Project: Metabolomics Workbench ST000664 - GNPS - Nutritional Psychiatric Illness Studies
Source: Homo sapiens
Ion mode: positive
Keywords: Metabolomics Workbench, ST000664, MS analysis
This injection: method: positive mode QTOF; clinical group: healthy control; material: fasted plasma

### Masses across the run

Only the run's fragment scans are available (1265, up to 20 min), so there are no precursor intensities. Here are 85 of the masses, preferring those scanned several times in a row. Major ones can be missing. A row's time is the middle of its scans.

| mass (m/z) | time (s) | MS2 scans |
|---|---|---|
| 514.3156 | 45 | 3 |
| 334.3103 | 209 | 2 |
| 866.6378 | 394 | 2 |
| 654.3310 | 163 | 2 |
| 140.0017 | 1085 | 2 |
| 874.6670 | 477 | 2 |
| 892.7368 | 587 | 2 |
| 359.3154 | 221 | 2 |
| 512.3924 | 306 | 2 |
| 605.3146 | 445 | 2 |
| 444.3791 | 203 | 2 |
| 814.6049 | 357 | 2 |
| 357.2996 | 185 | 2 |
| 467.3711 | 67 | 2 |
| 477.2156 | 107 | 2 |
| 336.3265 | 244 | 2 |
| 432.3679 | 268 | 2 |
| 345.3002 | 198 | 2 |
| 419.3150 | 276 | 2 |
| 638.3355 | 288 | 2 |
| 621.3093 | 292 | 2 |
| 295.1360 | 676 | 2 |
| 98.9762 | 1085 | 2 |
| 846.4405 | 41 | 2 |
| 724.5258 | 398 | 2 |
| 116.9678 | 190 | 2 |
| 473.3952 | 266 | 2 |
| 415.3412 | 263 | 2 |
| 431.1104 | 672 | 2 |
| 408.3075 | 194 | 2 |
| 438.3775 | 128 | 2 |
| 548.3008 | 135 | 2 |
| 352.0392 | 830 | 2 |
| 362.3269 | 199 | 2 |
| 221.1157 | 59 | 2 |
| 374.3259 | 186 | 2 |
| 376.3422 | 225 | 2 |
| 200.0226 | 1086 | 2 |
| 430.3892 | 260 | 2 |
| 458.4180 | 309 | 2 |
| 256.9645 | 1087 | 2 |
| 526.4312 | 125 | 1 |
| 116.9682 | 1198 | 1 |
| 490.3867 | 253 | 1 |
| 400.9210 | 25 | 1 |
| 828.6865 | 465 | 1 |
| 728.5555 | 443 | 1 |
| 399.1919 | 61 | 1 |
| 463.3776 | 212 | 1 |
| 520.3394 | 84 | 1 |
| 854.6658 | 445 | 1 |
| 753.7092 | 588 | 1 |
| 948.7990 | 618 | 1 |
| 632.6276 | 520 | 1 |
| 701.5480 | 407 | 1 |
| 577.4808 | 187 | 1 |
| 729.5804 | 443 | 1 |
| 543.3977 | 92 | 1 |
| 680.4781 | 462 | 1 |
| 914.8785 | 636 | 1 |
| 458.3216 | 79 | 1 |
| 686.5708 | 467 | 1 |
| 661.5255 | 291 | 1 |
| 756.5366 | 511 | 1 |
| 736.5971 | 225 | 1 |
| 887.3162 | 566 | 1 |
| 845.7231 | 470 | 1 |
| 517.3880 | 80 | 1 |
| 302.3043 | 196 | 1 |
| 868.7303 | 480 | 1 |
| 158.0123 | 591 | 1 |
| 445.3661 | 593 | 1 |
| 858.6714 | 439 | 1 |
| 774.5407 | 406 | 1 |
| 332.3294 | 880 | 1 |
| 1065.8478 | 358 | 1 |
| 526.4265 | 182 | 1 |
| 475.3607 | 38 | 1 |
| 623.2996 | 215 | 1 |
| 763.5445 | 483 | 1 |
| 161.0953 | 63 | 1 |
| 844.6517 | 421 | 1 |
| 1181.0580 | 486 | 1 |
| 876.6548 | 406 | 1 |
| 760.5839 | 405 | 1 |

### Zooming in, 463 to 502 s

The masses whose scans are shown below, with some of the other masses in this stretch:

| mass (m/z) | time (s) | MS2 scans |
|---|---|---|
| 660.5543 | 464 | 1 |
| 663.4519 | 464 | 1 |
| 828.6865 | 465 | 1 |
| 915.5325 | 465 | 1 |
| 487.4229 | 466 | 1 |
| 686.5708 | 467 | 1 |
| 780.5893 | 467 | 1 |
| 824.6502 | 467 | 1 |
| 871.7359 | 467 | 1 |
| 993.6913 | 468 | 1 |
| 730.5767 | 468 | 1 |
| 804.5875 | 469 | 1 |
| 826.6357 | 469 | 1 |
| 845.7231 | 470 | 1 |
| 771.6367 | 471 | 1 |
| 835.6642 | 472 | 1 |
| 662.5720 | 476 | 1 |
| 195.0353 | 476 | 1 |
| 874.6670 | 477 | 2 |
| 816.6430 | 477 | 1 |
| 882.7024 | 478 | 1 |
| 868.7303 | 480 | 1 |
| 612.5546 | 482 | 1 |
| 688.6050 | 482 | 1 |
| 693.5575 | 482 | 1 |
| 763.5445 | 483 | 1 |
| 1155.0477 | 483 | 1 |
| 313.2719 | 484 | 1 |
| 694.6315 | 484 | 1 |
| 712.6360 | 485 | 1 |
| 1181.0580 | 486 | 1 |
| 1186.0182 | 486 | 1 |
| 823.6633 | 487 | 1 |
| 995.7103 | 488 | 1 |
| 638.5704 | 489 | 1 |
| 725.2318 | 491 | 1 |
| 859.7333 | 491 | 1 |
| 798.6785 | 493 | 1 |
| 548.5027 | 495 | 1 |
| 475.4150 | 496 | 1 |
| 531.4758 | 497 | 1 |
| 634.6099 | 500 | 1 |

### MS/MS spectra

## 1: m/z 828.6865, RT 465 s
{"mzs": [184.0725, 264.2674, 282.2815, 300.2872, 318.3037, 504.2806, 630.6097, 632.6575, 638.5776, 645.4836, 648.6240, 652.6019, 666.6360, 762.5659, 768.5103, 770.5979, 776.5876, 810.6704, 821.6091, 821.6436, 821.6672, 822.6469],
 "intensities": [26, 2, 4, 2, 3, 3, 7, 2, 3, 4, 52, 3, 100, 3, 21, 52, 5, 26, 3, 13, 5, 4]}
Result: Best ion formula, uncertain: C48H94NO9+.
Fragment ions:
  m/z 648.6240 C46H80O+•
  m/z 666.6360 C46H82O2+•

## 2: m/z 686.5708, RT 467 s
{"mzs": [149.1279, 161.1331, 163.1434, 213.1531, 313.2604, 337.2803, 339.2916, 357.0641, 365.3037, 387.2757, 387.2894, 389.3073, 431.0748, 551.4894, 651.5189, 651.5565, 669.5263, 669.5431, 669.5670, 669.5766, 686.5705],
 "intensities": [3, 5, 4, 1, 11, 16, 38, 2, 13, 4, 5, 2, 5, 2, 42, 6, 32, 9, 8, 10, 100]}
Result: The ion is C43H76NO5+.

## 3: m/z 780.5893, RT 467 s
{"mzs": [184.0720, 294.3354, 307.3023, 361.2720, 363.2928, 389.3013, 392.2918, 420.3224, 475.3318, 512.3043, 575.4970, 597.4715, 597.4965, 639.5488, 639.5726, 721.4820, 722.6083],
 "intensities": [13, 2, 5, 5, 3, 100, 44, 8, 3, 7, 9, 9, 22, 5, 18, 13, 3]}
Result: The ion is C45H83NO7P+.

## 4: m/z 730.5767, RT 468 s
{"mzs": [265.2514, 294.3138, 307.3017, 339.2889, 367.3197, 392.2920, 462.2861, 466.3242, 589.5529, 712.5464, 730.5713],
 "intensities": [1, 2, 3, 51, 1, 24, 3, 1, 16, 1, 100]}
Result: A weak lead: PE O-36:2, C41H80NO7P, [M+H]+.
Fragment ions:
  m/z 307.3017 C21H39O+
  m/z 339.2889 C21H39O3+
  m/z 392.2920 C20H43NO4P+
  m/z 589.5529 C39H73O3+ loss of C2H8NO4P
  m/z 730.5713 C41H81NO7P+ precursor

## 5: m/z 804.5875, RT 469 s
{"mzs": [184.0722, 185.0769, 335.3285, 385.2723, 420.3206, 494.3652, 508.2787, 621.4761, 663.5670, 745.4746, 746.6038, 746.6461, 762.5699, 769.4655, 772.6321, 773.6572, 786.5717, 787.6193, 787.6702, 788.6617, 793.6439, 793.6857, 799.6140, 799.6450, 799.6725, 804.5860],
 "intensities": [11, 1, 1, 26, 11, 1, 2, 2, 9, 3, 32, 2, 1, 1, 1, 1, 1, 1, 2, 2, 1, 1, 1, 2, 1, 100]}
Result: The ion is C47H83NO7P+. Class: Glycerophospholipids.

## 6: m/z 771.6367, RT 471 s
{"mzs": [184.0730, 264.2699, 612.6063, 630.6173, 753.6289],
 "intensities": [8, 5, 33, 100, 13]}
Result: The ion is C44H88N2O6P+. Class: Organic phosphoric acids and derivatives.
Fragment ions:
  m/z 184.0730 C5H15NO4P+
  m/z 264.2699 C18H34N+
  m/z 630.6173 C42H80NO2+ loss of C2H8NO4P
  m/z 753.6289 C44H86N2O5P+ loss of H2O

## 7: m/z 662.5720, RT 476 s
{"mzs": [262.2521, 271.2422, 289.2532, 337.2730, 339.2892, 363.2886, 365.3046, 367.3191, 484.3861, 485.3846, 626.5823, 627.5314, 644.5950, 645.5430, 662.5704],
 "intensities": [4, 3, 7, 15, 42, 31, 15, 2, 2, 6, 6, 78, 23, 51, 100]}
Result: Lipid: DG 38:4 (C41H72O5, [M+NH4]+).
Fragment ions:
  m/z 262.2521 C18H32N+
  m/z 289.2532 C20H33O+
  m/z 337.2730 C21H37O3+
  m/z 339.2892 C21H39O3+
  m/z 363.2886 C23H39O3+
  m/z 365.3046 C23H41O3+
  m/z 645.5430 C41H73O5+ loss of NH3
  m/z 662.5704 C41H76NO5+ precursor

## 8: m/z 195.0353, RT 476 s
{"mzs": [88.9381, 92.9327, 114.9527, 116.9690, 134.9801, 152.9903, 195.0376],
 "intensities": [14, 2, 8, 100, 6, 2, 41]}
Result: Reads as inorganic or metal-containing ion.

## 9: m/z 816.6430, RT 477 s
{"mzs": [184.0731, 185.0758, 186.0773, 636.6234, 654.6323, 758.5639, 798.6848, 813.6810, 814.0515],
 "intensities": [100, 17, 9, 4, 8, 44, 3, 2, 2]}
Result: PC 38:1, C46H90NO8P, [M+H]+; phosphatidylcholine by its class-specific fragments.
Fragment ions:
  m/z 184.0731 C5H15NO4P+

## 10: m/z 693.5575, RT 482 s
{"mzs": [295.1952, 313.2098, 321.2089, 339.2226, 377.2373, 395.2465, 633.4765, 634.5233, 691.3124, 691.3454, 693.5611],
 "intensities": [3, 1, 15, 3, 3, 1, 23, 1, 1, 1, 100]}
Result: Best ion formula, uncertain: C40H78NaO7+. This ion alone may not settle the call.

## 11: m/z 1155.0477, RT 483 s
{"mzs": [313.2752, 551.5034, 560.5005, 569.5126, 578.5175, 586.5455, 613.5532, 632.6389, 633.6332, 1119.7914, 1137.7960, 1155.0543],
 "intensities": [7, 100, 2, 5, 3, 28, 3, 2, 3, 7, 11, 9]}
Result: The ion is C70H140NO10+. This ion alone may not settle the call. Some main peaks are unassigned, so the spectrum may be mixed.

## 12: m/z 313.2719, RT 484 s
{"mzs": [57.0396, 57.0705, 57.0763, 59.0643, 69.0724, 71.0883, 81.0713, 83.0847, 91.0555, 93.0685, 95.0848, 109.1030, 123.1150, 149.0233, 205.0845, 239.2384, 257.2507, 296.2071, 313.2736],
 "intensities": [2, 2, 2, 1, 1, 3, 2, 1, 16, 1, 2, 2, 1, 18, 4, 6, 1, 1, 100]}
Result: Best ion formula, uncertain: C19H37O3+. May be an in-source fragment.

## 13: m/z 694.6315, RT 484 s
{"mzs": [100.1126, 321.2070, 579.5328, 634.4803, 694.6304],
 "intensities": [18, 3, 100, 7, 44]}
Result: Best ion formula, uncertain: C43H84NO5+.
Fragment ions:
  m/z 100.1126 C6H14N+
  m/z 579.5328 C37H71O4+ loss of C6H13NO
  m/z 694.6304 C43H84NO5+ precursor

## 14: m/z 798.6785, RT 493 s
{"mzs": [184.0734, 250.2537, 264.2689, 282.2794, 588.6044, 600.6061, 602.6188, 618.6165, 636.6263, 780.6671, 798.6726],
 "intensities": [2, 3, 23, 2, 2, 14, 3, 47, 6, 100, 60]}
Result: Ion C47H92NO8+; neutral C47H91NO8, RDBE 3; structure open.
Fragment ions:
  m/z 264.2689 C18H34N+
  m/z 600.6061 C41H78NO+ loss of C6H14O7
  m/z 618.6165 C41H80NO2+ loss of C6H12O6
  m/z 636.6263 C41H82NO3+ loss of C6H10O5

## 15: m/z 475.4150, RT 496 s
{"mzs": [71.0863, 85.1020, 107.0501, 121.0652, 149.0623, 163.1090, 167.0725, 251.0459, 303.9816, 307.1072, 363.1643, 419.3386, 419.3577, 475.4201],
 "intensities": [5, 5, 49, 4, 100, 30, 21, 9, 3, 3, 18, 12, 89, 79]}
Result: Low-mass fragments fit 107.0501 C7H7O+, 85.1020 C6H13+.

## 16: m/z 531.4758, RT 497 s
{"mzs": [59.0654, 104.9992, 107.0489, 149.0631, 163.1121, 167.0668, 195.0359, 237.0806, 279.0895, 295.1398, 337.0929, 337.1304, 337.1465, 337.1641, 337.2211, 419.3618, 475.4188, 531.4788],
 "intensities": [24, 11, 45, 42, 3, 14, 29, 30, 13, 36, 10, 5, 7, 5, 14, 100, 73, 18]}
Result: Best ion formula, uncertain: C35H63O3+. A better scan would help confirm this.

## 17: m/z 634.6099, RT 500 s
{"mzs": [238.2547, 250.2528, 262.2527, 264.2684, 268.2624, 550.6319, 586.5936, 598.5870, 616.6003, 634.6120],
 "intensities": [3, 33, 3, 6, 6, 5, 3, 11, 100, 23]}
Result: C41H80NO3+; most likely C41H79NO3 as [M+H]+. No structure assigned. Class: Sphingolipids.
Fragment ions:
  m/z 250.2528 C17H32N+
  m/z 264.2684 C18H34N+
  m/z 268.2624 C17H34NO+
  m/z 550.6319 C38H80N+ loss of C3O3
  m/z 616.6003 C41H78NO2+ loss of H2O
  m/z 634.6120 C41H80NO3+ precursor

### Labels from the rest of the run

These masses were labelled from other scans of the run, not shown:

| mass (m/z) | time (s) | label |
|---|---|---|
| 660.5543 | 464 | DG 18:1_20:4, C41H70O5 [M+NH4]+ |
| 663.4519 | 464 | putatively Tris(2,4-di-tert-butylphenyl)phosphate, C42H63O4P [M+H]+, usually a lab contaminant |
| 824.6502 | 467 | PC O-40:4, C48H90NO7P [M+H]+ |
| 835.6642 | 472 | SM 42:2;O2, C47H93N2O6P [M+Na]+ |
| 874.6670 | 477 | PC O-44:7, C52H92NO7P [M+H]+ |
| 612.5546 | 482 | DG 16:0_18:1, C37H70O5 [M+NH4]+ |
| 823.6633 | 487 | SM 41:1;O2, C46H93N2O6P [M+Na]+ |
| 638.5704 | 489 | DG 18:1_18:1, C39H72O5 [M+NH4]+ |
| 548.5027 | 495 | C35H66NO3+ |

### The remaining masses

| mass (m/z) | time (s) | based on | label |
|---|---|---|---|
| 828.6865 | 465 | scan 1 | tentatively C48H94NO9+ |
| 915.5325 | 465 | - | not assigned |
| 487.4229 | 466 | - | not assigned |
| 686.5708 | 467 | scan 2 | probably C43H76NO5+ |
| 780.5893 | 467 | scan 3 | probably C45H83NO7P+ |
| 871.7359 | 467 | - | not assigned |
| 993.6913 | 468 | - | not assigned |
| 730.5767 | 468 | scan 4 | tentatively PE O-36:2, C41H80NO7P [M+H]+ |
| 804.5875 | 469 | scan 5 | C47H83NO7P+ |
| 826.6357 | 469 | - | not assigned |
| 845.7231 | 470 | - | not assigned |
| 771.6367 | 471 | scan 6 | C44H88N2O6P+ |
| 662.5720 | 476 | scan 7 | DG 38:4, C41H72O5 [M+NH4]+ |
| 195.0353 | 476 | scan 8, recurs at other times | probably an inorganic or metal-containing ion (perhaps background, or a peak's tail) |
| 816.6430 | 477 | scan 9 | PC 38:1, C46H90NO8P [M+H]+ |
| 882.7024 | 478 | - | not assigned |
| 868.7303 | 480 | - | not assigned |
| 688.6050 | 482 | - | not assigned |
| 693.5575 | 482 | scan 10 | tentatively C40H78NaO7+ |
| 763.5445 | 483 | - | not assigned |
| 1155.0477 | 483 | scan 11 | probably C70H140NO10+ (the spectrum may be mixed) |
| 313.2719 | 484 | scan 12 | tentatively C19H37O3+ |
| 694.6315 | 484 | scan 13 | tentatively C43H84NO5+ |
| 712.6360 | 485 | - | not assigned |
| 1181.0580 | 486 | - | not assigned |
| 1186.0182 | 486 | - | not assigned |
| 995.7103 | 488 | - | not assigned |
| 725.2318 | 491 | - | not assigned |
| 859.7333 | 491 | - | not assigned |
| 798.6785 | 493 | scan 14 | C47H92NO8+ |
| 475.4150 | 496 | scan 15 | not assigned |
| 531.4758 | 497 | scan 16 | tentatively C35H63O3+ |
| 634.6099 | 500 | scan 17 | probably C41H79NO3 [M+H]+ |